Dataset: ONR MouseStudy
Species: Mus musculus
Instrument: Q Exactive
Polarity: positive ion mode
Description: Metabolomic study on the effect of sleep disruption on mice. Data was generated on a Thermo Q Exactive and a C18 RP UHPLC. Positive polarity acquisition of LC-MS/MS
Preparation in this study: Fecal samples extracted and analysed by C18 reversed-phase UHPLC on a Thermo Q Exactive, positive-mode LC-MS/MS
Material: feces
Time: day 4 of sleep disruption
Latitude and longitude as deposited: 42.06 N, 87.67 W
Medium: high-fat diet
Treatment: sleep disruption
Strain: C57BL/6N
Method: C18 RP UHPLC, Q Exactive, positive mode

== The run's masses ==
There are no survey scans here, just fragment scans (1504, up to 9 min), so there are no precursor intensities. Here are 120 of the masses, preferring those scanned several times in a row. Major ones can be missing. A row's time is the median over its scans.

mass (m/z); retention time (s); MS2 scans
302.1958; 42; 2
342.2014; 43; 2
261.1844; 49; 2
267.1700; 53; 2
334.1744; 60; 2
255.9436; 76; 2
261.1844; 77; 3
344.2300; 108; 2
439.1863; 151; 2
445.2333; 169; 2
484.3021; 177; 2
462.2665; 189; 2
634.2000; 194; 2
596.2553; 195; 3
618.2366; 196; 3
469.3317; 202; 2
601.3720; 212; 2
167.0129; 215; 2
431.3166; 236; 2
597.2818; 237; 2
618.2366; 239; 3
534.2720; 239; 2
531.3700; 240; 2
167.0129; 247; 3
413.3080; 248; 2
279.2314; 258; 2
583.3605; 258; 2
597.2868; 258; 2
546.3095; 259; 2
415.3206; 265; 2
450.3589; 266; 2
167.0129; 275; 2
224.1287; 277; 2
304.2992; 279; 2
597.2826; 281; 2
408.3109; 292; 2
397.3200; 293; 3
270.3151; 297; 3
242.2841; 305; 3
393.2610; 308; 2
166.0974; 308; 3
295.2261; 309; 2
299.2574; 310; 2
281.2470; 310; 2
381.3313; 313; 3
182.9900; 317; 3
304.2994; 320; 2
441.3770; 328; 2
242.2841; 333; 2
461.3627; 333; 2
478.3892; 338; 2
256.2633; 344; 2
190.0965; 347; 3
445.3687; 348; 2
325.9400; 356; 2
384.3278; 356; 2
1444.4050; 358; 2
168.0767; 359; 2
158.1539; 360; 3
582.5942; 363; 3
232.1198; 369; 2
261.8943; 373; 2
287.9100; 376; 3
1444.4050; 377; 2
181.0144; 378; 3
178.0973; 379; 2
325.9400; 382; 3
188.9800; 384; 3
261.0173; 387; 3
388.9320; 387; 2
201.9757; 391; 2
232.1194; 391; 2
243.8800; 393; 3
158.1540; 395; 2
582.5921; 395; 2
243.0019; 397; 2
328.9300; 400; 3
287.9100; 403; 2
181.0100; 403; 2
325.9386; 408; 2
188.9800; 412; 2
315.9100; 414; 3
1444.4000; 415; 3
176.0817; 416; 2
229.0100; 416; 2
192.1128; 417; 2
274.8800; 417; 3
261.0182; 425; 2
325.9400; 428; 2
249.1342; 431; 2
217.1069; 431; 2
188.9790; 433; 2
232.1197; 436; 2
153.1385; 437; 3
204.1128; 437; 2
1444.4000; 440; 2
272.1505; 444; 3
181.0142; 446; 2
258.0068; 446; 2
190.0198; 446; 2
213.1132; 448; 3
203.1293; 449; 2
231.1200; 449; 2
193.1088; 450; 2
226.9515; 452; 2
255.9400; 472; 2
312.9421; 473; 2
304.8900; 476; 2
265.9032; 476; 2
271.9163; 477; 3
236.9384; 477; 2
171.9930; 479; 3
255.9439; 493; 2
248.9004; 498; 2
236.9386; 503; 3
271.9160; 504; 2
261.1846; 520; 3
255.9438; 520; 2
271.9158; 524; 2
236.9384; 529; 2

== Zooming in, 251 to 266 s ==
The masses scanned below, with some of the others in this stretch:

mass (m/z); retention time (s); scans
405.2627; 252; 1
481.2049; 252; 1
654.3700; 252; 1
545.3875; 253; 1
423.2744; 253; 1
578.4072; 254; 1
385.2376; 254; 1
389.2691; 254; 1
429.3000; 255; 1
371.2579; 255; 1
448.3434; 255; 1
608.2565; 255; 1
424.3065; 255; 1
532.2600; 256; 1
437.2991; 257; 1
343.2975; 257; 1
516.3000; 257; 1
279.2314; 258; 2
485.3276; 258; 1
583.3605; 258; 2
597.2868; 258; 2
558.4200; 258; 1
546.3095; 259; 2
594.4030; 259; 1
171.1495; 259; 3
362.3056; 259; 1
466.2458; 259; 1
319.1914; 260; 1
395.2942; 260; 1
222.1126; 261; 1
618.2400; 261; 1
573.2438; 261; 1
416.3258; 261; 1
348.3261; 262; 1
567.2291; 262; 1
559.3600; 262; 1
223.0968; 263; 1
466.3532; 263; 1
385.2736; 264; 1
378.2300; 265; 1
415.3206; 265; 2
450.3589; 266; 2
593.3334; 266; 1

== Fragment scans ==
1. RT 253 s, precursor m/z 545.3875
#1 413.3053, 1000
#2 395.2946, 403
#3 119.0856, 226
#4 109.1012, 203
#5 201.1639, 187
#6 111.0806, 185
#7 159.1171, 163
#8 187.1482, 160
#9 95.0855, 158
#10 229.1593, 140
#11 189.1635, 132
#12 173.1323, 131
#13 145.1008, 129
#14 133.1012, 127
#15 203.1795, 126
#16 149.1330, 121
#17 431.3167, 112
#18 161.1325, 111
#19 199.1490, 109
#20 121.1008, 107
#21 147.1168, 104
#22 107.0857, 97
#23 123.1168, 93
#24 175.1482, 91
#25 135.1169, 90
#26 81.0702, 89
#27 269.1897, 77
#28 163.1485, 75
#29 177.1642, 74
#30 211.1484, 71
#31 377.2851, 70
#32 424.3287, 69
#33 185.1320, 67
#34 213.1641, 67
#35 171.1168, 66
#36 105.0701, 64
Tentative composition C33H53O6+. Another ion of the same compound would help confirm this. Estimated probability 0.58.
Peaks:
  81.0702: C6H9+
  95.0855: C7H11+
  105.0701: C8H9+
  107.0857: C8H11+
  109.1012: C8H13+
  111.0806: C7H11O+
  119.0856: C9H11+
  121.1008: C9H13+
  123.1168: C9H15+
  133.1012: C10H13+
  135.1169: C10H15+
  145.1008: C11H13+
  147.1168: C11H15+
  149.1330: C11H17+
  159.1171: C12H15+
  161.1325: C12H17+
  163.1485: C12H19+
  171.1168: C13H15+
  173.1323: C13H17+
  175.1482: C13H19+
  177.1642: C13H21+
  185.1320: C14H17+
  187.1482: C14H19+
  189.1635: C14H21+
  199.1490: C15H19+
  201.1639: C15H21+
  203.1795: C15H23+
  211.1484: C16H19+
  213.1641: C16H21+
  229.1593: C16H21O+
  269.1897: C19H25O+
  395.2946: C27H39O2+
  413.3053: C27H41O3+
  431.3167: C27H43O4+

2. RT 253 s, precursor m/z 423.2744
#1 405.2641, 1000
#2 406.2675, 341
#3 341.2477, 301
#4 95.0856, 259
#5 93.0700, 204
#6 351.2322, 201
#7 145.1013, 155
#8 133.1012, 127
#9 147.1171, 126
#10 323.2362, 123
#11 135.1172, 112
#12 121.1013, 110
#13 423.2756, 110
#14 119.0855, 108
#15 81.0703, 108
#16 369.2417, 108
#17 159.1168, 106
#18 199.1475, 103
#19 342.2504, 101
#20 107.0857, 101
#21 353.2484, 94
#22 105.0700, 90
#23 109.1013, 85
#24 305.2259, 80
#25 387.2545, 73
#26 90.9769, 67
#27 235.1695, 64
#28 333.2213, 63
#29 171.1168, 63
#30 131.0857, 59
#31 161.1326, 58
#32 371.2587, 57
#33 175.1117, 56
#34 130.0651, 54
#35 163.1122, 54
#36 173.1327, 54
C24H39O6+; most likely C24H38O6 as [M+H]+. No structure assigned. Estimated probability 0.95.
Peaks:
  81.0703: C6H9+
  93.0700: C7H9+
  95.0856: C7H11+
  105.0700: C8H9+
  107.0857: C8H11+
  109.1013: C8H13+
  119.0855: C9H11+
  121.1013: C9H13+
  131.0857: C10H11+
  133.1012: C10H13+
  135.1172: C10H15+
  145.1013: C11H13+
  147.1171: C11H15+
  159.1168: C12H15+
  161.1326: C12H17+
  163.1122: C11H15O+
  171.1168: C13H15+
  173.1327: C13H17+
  175.1117: C12H15O+
  199.1475: C15H19+
  235.1695: C15H23O2+
  305.2259: C23H29+
  323.2362: C23H31O+
  333.2213: C24H29O+
  341.2477: C23H33O2+
  351.2322: C24H31O2+
  369.2417: C24H33O3+ loss of 3 H2O
  387.2545: C24H35O4+ loss of 2 H2O
  405.2641: C24H37O5+ loss of H2O
  423.2756: precursor

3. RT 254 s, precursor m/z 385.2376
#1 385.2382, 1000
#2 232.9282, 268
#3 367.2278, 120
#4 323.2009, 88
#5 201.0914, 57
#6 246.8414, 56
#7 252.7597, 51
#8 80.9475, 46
Tentative composition C24H33O4+. This scan alone may not settle the call.

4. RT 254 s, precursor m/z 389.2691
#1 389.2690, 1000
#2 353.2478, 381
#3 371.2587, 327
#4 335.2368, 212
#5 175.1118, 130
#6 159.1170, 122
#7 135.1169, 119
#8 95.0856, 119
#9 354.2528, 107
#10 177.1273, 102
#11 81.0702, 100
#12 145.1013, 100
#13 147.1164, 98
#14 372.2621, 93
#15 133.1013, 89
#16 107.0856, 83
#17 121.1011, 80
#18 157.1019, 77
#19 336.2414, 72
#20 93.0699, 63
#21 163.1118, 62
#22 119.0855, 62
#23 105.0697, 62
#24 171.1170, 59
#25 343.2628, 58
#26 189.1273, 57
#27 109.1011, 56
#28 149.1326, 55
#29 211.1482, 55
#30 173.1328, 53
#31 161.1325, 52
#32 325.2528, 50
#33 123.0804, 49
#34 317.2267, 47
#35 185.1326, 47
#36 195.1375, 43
The ion is C24H37O4+. Estimated probability 1.00. Likely class: Steroids and steroid derivatives.
Peaks:
  81.0702: C6H9+
  93.0699: C7H9+
  95.0856: C7H11+
  105.0697: C8H9+
  107.0856: C8H11+
  109.1011: C8H13+
  119.0855: C9H11+
  121.1011: C9H13+
  123.0804: C8H11O+
  133.1013: C10H13+
  135.1169: C10H15+
  145.1013: C11H13+
  147.1164: C11H15+
  149.1326: C11H17+
  157.1019: C12H13+
  159.1170: C12H15+
  161.1325: C12H17+
  163.1118: C11H15O+
  171.1170: C13H15+
  173.1328: C13H17+
  175.1118: C12H15O+
  177.1273: C12H17O+
  185.1326: C14H17+
  189.1273: C13H17O+
  195.1375: C12H19O2+
  211.1482: C16H19+
  317.2267: C24H29+
  325.2528: C23H33O+ loss of CH2O2 + H2O
  335.2368: C24H31O+ loss of 3 H2O
  343.2628: C23H35O2+ loss of CH2O2
  353.2478: C24H33O2+ loss of 2 H2O
  371.2587: C24H35O3+ loss of H2O
  389.2690: precursor

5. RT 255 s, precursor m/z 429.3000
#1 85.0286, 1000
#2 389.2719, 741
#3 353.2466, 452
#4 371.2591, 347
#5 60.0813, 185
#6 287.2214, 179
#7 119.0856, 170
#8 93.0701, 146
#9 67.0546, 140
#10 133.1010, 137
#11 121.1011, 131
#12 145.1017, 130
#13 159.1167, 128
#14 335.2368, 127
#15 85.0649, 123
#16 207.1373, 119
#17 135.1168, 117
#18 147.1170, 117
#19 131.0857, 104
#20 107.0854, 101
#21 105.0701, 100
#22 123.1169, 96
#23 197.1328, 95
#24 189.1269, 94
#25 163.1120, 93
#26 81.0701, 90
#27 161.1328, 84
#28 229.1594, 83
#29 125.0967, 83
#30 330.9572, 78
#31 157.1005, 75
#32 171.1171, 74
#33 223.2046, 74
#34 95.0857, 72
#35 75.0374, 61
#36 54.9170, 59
The ion is C27H41O4+. Estimated probability 1.00.
Peaks:
  67.0546: C5H7+
  81.0701: C6H9+
  85.0286: C4H5O2+
  85.0649: C5H9O+
  93.0701: C7H9+
  95.0857: C7H11+
  105.0701: C8H9+
  107.0854: C8H11+
  119.0856: C9H11+
  121.1011: C9H13+
  123.1169: C9H15+
  125.0967: C8H13O+
  131.0857: C10H11+
  133.1010: C10H13+
  135.1168: C10H15+
  145.1017: C11H13+
  147.1170: C11H15+
  157.1005: C12H13+
  159.1167: C12H15+
  161.1328: C12H17+
  163.1120: C11H15O+
  171.1171: C13H15+
  189.1269: C13H17O+
  197.1328: C15H17+
  207.1373: C13H19O2+
  223.2046: C15H27O+
  229.1594: C16H21O+
  287.2214: C16H31O4+
  335.2368: C24H31O+
  353.2466: C24H33O2+ loss of C3H8O2
  371.2591: C24H35O3+ loss of C3H6O

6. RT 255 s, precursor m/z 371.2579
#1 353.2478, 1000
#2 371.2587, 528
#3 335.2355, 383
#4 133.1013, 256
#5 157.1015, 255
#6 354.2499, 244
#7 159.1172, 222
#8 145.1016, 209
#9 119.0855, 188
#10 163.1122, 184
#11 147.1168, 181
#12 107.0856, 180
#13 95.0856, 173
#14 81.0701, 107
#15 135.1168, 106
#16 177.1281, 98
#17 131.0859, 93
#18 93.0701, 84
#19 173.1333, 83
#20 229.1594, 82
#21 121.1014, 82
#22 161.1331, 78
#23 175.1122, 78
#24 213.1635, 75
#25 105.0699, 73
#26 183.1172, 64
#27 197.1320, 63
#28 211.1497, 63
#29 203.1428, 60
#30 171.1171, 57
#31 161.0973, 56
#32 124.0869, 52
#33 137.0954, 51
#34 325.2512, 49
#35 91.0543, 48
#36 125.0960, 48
The ion is C24H35O3+. Estimated probability 1.00. Likely class: Steroids and steroid derivatives.
Peaks:
  81.0701: C6H9+
  91.0543: C7H7+
  93.0701: C7H9+
  95.0856: C7H11+
  105.0699: C8H9+
  107.0856: C8H11+
  119.0855: C9H11+
  121.1014: C9H13+
  125.0960: C8H13O+
  131.0859: C10H11+
  133.1013: C10H13+
  135.1168: C10H15+
  137.0954: C9H13O+
  145.1016: C11H13+
  147.1168: C11H15+
  157.1015: C12H13+
  159.1172: C12H15+
  161.1331: C12H17+
  163.1122: C11H15O+
  171.1171: C13H15+
  173.1333: C13H17+
  175.1122: C12H15O+
  177.1281: C12H17O+
  183.1172: C14H15+
  197.1320: C15H17+
  203.1428: C14H19O+
  211.1497: C16H19+
  213.1635: C16H21+
  229.1594: C16H21O+
  325.2512: C23H33O+ loss of CH2O2
  335.2355: C24H31O+ loss of 2 H2O
  353.2478: C24H33O2+ loss of H2O
  371.2587: precursor

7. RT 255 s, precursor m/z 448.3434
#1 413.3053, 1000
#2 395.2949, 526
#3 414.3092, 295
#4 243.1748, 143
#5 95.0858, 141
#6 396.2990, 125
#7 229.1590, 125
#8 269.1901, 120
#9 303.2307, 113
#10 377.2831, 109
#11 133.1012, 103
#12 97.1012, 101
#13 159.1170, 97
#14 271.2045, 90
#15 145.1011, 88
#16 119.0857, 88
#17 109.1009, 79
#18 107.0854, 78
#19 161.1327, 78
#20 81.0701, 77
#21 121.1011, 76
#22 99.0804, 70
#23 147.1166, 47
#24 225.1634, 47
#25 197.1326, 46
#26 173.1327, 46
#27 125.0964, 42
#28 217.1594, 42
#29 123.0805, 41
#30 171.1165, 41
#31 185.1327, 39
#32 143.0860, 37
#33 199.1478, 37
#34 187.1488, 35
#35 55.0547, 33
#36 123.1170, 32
[M+NH4]+ of C27H42O4; a weak lead is CC(CCCC(C)C1CCC2C3C(O)CC4=CC(=O)CCC4(C)C3CCC12C)C(=O)O or something close to it. Estimated probability 0.58. Likely class: Steroids and steroid derivatives.
Peaks:
  81.0701: C6H9+
  95.0858: C7H11+
  97.1012: C7H13+
  99.0804: C6H11O+
  107.0854: C8H11+
  109.1009: C8H13+
  119.0857: C9H11+
  121.1011: C9H13+
  123.0805: C8H11O+
  125.0964: C8H13O+
  133.1012: C10H13+
  145.1011: C11H13+
  147.1166: C11H15+
  159.1170: C12H15+
  161.1327: C12H17+
  171.1165: C13H15+
  173.1327: C13H17+
  197.1326: C15H17+
  217.1594: C15H21O+
  225.1634: C17H21+
  229.1590: C16H21O+
  243.1748: C17H23O+
  271.2045: C19H27O+
  303.2307: C20H31O2+
  377.2831: C27H37O+
  395.2949: C27H39O2+ loss of 2 H2O + NH3
  413.3053: C27H41O3+ loss of H2O + NH3
Chance of each structure for C27H42O4 [M+NH4]+:
  CC(CCCC(C)C1CCC2C3C(O)CC4=CC(=O)CCC4(C)C3CCC12C)C(=O)O, p=28%
  not listed, p=72%

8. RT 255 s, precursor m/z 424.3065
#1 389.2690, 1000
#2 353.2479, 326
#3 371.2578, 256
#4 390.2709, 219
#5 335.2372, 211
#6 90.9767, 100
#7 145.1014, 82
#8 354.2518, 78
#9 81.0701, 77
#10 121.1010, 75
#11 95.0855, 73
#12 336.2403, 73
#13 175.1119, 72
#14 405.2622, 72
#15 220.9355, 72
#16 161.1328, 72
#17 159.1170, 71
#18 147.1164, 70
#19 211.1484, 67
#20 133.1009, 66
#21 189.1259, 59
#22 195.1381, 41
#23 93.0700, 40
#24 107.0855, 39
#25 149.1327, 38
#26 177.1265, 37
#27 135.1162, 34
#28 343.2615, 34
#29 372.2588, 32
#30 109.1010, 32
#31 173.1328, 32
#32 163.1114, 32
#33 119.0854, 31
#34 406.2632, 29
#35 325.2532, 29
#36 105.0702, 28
Likely CC(CCC(=O)O)C1CCC2C3C(=O)C(O)C4CC(O)CCC4(C)C3CCC12C or a close isomer (C24H38O5, [M+NH4]+). Estimated probability 0.73. Likely class: Steroids and steroid derivatives.
Peaks:
  81.0701: C6H9+
  95.0855: C7H11+
  121.1010: C9H13+
  133.1009: C10H13+
  145.1014: C11H13+
  147.1164: C11H15+
  159.1170: C12H15+
  161.1328: C12H17+
  175.1119: C12H15O+
  195.1381: C12H19O2+
  211.1484: C16H19+
  335.2372: C24H31O+
  353.2479: C24H33O2+
  371.2578: C24H35O3+ loss of 2 H2O + NH3
  389.2690: C24H37O4+ loss of H2O + NH3
Chance of each structure for C24H38O5 [M+NH4]+:
  CC(CCC(=O)O)C1CCC2C3C(=O)C(O)C4CC(O)CCC4(C)C3CCC12C, p=14%
  not listed, p=86%

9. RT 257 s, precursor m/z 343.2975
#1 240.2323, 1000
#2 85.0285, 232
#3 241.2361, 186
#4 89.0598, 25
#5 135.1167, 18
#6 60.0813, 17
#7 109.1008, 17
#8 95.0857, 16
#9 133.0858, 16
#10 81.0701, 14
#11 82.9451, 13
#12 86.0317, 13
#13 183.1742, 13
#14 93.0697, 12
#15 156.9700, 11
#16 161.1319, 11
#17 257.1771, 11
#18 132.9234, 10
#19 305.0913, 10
Lauramidopropyl betaine, CCCCCCCCCCCC(=O)NCCC[N+](C)(C)CC(=O)[O-] or a close isomer (C19H39N2O3, [M]+). Estimated probability 0.98. Likely class: Carboxylic acids and derivatives.
Peaks:
  85.0285: C4H5O2+
  240.2323: C15H30NO+

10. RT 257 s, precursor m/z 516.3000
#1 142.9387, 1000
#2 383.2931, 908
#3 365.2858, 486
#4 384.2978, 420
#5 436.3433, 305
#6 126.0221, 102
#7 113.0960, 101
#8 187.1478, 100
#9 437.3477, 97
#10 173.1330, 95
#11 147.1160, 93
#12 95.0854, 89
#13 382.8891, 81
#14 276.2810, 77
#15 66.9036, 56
Tentative composition C26H46NO7S+. Much of the strong signal is not assigned to this ion.

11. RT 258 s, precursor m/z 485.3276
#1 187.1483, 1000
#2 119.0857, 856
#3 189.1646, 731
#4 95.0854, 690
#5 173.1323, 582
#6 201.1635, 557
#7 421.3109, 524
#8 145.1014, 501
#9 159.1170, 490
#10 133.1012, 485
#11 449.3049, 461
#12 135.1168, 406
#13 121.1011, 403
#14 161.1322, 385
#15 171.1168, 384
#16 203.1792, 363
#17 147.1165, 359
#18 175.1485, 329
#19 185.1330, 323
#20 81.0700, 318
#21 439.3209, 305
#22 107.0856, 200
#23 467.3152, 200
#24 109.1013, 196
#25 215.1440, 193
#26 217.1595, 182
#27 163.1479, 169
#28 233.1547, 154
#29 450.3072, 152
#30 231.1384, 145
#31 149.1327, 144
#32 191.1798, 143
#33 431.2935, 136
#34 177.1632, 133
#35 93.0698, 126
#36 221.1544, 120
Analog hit: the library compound | C=C(C)C1CCC2(C(=O)O)CCC3(C)C(CCC4C5(C)CCC(=O)C(C)(C)C5C(O)CC43C)C12 | [M+H]+ | delta +13.9793 | +O -H2. So [M+H]+ of C30H44O5. Likely change: CH2 oxidized to a carbonyl. The link is tentative.
Peaks:
  81.0700: C6H9+
  93.0698: C7H9+
  95.0854: C7H11+
  107.0856: C8H11+
  109.1013: C8H13+
  119.0857: C9H11+
  121.1011: C9H13+
  133.1012: C10H13+
  135.1168: C10H15+
  145.1014: C11H13+
  147.1165: C11H15+
  149.1327: C11H17+
  159.1170: C12H15+
  161.1322: C12H17+
  163.1479: C12H19+
  171.1168: C13H15+
  173.1323: C13H17+
  175.1485: C13H19+
  177.1632: C13H21+
  185.1330: C14H17+
  187.1483: C14H19+
  189.1646: C14H21+
  201.1635: C15H21+
  203.1792: C15H23+
  215.1440: C15H19O+
  217.1595: C15H21O+
  231.1384: C15H19O2+
  233.1547: C15H21O2+
  421.3109: C29H41O2+ loss of CH2O2 + H2O
  449.3049: C30H41O3+ loss of 2 H2O
  467.3152: C30H43O4+ loss of H2O

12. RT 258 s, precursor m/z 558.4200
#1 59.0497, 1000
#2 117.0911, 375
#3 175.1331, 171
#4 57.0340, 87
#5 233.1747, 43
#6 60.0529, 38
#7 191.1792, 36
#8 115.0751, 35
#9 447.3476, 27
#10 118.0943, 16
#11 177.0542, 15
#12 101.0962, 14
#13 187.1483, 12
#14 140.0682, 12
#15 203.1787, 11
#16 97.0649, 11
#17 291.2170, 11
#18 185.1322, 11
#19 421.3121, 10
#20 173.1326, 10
Best structure, with high confidence: PPG (9), CC(O)COC(C)COC(C)COC(C)COC(C)COC(C)COC(C)COC(C)COC(C)CO (C27H56O10, [M+NH4]+). Estimated probability 0.97. Likely class: Organooxygen compounds.
Peaks:
  57.0340: C3H5O+
  59.0497: C3H7O+
  117.0911: C6H13O2+
  175.1331: C9H19O3+
  233.1747: C12H25O4+
Chance of each structure for C27H56O10 [M+NH4]+:
  PPG (9), CC(O)COC(C)COC(C)COC(C)COC(C)COC(C)COC(C)COC(C)COC(C)CO, p=97%
  not listed, p=3%

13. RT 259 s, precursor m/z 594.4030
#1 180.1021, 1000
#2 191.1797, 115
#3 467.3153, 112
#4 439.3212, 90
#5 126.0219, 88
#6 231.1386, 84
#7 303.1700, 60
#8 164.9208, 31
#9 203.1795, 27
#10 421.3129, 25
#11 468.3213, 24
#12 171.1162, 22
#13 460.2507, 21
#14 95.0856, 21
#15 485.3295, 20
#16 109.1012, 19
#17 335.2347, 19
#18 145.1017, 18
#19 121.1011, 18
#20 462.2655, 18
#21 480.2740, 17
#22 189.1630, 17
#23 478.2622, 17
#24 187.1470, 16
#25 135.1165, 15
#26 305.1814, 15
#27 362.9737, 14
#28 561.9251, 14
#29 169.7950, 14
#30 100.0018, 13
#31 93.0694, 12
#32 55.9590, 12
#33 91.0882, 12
The ion is C33H56NO8+. Estimated probability 0.96.
Peaks:
  180.1021: C10H14NO2+
  191.1797: C14H23+
  231.1386: C15H19O2+
  467.3153: C30H43O4+

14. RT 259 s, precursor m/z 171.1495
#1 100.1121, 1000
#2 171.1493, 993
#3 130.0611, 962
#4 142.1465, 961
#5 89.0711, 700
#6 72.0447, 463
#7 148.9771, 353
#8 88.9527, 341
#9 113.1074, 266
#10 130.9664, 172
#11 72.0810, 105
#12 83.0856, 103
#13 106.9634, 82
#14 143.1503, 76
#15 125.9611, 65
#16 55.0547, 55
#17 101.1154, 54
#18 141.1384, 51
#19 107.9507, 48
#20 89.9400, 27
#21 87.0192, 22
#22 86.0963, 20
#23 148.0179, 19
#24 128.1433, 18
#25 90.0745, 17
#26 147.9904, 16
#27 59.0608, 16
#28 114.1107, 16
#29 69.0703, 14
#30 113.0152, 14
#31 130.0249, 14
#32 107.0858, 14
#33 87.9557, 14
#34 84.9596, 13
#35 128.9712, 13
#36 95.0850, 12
C9H19N2O+; most likely C9H18N2O as [M+H]+. No structure assigned. Estimated probability 0.94.
Peaks:
  55.0547: C4H7+
  72.0447: C3H6NO+ loss of C6H13N
  72.0810: C4H10N+ loss of C5H9NO
  83.0856: C6H11+ loss of C3H8N2O
  89.0711: C3H9N2O+ loss of C6H10
  100.1121: C6H14N+ loss of C3H5NO
  113.1074: C6H13N2+ loss of C3H6O
  141.1384: C8H17N2+ loss of CH2O
  171.1493: precursor

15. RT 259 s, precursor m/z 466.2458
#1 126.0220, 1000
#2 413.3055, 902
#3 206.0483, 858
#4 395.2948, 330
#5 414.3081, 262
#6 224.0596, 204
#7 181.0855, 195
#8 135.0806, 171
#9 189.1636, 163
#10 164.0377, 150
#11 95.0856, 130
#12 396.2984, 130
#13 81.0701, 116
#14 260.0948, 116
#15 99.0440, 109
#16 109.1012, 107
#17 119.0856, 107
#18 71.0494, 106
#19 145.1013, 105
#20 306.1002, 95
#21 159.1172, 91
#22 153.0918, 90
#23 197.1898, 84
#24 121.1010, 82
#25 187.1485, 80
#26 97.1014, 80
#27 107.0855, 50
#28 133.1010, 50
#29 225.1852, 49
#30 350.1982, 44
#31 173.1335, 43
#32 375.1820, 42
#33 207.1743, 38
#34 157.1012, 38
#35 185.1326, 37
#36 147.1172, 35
Low-mass fragments fit 159.1172 C12H15+, 145.1013 C11H13+, 121.1010 C9H13+, 119.0856 C9H11+, 109.1012 C8H13+, 107.0855 C8H11+, 97.1014 C7H13+, 95.0856 C7H11+, 81.0701 C6H9+.

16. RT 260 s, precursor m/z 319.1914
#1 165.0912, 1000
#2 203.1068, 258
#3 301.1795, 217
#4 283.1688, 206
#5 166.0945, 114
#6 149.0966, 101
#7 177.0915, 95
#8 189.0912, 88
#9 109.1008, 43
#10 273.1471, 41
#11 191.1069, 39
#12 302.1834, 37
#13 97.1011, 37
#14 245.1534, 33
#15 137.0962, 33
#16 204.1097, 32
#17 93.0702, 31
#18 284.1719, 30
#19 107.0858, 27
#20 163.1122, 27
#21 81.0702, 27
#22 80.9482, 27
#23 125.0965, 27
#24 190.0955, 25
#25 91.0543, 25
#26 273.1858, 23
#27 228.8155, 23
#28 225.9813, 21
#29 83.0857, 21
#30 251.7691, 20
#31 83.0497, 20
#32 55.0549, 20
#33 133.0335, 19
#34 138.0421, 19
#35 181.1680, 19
The ion is C19H27O4+. Estimated probability 1.00.
Peaks:
  109.1008: C8H13+
  149.0966: C10H13O+
  165.0912: C10H13O2+
  177.0915: C11H13O2+
  189.0912: C12H13O2+
  203.1068: C13H15O2+
  273.1471: C17H21O3+ loss of C2H6O
  283.1688: C19H23O2+ loss of 2 H2O
  301.1795: C19H25O3+ loss of H2O

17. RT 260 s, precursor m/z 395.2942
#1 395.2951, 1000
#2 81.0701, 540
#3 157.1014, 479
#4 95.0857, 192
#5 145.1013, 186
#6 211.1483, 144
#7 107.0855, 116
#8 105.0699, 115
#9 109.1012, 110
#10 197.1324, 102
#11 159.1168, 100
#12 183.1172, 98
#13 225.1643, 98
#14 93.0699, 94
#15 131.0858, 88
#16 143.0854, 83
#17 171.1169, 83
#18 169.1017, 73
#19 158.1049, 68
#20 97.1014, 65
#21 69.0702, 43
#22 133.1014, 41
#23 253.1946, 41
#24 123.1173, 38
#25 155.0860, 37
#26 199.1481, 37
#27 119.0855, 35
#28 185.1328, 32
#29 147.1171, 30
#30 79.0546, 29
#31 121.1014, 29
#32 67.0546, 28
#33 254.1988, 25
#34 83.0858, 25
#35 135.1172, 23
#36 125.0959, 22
Comes out with scan 7, and the two masses fit one molecule, C27H42O4, as [M+NH4]+ there and [M+H-2H2O]+ here. The ion is then C27H39O2+.
Peaks:
  67.0546: C5H7+
  69.0702: C5H9+
  79.0546: C6H7+
  81.0701: C6H9+
  83.0858: C6H11+
  93.0699: C7H9+
  95.0857: C7H11+
  97.1014: C7H13+
  105.0699: C8H9+
  107.0855: C8H11+
  109.1012: C8H13+
  119.0855: C9H11+
  121.1014: C9H13+
  123.1173: C9H15+
  125.0959: C8H13O+
  131.0858: C10H11+
  133.1014: C10H13+
  135.1172: C10H15+
  143.0854: C11H11+
  145.1013: C11H13+
  147.1171: C11H15+
  155.0860: C12H11+
  157.1014: C12H13+
  159.1168: C12H15+
  169.1017: C13H13+
  171.1169: C13H15+
  183.1172: C14H15+
  185.1328: C14H17+
  197.1324: C15H17+
  199.1481: C15H19+
  211.1483: C16H19+
  225.1643: C17H21+
  253.1946: C19H25+
  395.2951: precursor

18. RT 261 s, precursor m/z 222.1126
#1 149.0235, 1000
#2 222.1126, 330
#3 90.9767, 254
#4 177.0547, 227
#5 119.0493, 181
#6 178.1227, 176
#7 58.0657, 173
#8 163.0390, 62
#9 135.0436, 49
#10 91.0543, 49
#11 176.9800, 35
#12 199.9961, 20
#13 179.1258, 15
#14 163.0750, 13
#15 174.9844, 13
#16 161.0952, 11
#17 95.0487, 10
The ion is C12H16NO3+. Estimated probability 0.99.
Peaks:
  58.0657: C3H8N+
  91.0543: C7H7+
  119.0493: C8H7O+
  135.0436: C8H7O2+ loss of C4H9NO
  149.0235: C8H5O3+ loss of C4H11N
  163.0390: C9H7O3+ loss of C3H9N
  177.0547: C10H9O3+ loss of C2H7N
  178.1227: C11H16NO+ loss of CO2
  222.1126: precursor

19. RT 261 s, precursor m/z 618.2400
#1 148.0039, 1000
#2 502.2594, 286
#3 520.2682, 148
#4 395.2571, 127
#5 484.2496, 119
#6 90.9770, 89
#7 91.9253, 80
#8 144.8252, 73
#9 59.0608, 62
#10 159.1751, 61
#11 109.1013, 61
[M+Na]+ of C26H45NO10S2; a weak lead is 3-Sulfocholyltaurine, CC(CCC(=O)NCCS(=O)(=O)O)C1CCC2C3C(O)CC4CC(OS(=O)(=O)O)CCC4(C)C3CC(O)C12C or something close to it. Estimated probability 0.51. Likely class: Steroids and steroid derivatives.
Peaks:
  109.1013: C8H13+
  159.1751: C10H23O+
Chance of each structure for C26H45NO10S2 [M+Na]+:
  3-Sulfocholyltaurine, CC(CCC(=O)NCCS(=O)(=O)O)C1CCC2C3C(O)CC4CC(OS(=O)(=O)O)CCC4(C)C3CC(O)C12C, p=13%
  CC(CCC(=O)NCCS(=O)(=O)O)C1CCC2C3C(OS(=O)(=O)O)CC4CC(O)CCC4(C)C3CC(O)C12C, p=9%
  CC(CCC(=O)NCCS(=O)(=O)O)C1CCC2C3C(OS(=O)(=O)O)C(O)C4CC(O)CCC4(C)C3CCC12C, p=7%
  not listed, p=71%

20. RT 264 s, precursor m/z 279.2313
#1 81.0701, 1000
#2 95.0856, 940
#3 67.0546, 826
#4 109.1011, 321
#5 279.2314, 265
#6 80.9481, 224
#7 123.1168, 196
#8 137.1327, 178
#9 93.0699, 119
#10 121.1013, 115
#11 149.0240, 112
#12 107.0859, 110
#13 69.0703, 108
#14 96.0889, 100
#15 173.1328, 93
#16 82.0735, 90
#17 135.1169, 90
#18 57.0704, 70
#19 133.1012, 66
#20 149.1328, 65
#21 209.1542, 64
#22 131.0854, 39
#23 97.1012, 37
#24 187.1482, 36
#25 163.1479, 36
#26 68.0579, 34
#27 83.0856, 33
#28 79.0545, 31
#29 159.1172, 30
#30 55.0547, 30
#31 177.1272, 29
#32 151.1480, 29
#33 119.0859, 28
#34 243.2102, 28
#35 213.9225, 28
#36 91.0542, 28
The ion is C18H31O2+. Estimated probability 1.00. Likely class: Fatty Acyls.
Peaks:
  57.0704: C4H9+
  67.0546: C5H7+
  69.0703: C5H9+
  81.0701: C6H9+
  93.0699: C7H9+
  95.0856: C7H11+
  107.0859: C8H11+
  109.1011: C8H13+
  121.1013: C9H13+
  123.1168: C9H15+
  133.1012: C10H13+
  135.1169: C10H15+
  137.1327: C10H17+
  149.1328: C11H17+
  209.1542: C13H21O2+ loss of C5H10
  279.2314: precursor

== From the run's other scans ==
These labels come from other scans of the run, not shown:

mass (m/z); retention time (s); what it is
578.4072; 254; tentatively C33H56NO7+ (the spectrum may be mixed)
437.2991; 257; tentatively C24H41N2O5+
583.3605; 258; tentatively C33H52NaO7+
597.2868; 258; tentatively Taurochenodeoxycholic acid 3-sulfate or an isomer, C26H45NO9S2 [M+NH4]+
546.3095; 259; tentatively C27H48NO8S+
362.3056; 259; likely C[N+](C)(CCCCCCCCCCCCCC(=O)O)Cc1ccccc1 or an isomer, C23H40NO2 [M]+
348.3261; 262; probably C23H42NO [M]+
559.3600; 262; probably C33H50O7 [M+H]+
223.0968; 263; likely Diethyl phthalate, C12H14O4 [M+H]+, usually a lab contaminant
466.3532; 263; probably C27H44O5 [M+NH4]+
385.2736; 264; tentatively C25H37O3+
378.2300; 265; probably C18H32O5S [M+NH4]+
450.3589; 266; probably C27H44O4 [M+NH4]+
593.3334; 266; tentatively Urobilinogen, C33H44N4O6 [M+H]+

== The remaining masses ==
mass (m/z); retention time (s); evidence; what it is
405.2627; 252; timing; probably [M+H-H2O]+ of the molecule that gives 423.2744 (C24H38O6)
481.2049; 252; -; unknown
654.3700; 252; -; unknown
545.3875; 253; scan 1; tentatively C33H53O6+
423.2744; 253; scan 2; probably C24H38O6 [M+H]+
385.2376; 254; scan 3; tentatively C24H33O4+
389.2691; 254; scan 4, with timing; probably [M+H-H2O]+ of the molecule that gives 424.3065 (C24H38O5)
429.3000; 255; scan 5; C27H41O4+
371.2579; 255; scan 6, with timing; probably [M+H-2H2O]+ of the molecule that gives 424.3065 (C24H38O5)
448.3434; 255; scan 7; tentatively CC(CCCC(C)C1CCC2C3C(O)CC4=CC(=O)CCC4(C)C3CCC12C)C(=O)O or an isomer, C27H42O4 [M+NH4]+
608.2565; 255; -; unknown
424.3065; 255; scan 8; likely CC(CCC(=O)O)C1CCC2C3C(=O)C(O)C4CC(O)CCC4(C)C3CCC12C or an isomer, C24H38O5 [M+NH4]+
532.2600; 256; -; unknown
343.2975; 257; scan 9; Lauramidopropyl betaine or an isomer, C19H39N2O3 [M]+, usually a lab contaminant
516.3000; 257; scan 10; tentatively C26H46NO7S+ (the spectrum may be mixed)
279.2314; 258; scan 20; C18H31O2+
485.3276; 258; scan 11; probably C30H44O5 [M+H]+
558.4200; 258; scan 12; PPG (9), C27H56O10 [M+NH4]+, usually a lab contaminant
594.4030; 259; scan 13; C33H56NO8+
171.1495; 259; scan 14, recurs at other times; probably C9H18N2O [M+H]+ (perhaps background, or a peak's tail)
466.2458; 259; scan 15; unknown
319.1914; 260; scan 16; C19H27O4+
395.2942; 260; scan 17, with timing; probably [M+H-2H2O]+ of the molecule that gives 448.3434 (C27H42O4)
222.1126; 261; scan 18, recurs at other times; C12H16NO3+ (perhaps background, or a peak's tail)
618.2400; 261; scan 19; tentatively 3-Sulfocholyltaurine or an isomer, C26H45NO10S2 [M+Na]+
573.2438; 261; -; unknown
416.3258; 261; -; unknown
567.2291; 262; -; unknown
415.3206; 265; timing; probably [M+H-H2O]+ of the molecule that gives 450.3589 (C27H44O4)

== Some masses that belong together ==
- At 253 s, 2 masses probably come from one molecule, C24H38O6: 423.2744 [M+H]+ and 405.2627 [M+H-H2O]+.
- At 255 s, 2 masses probably come from one molecule, tentatively CC(CCCC(C)C1CCC2C3C(O)CC4=CC(=O)CCC4(C)C3CCC12C)C(=O)O or an isomer (C27H42O4): 448.3434 [M+NH4]+ and 395.2942 [M+H-2H2O]+.
- At 255 s, 3 masses probably come from one molecule, likely CC(CCC(=O)O)C1CCC2C3C(=O)C(O)C4CC(O)CCC4(C)C3CCC12C or an isomer (C24H38O5): 424.3065 [M+NH4]+, 389.2691 [M+H-H2O]+ and 371.2579 [M+H-2H2O]+.
- At 266 s, 2 masses probably come from one molecule, C27H44O4: 450.3589 [M+NH4]+ and 415.3206 [M+H-H2O]+.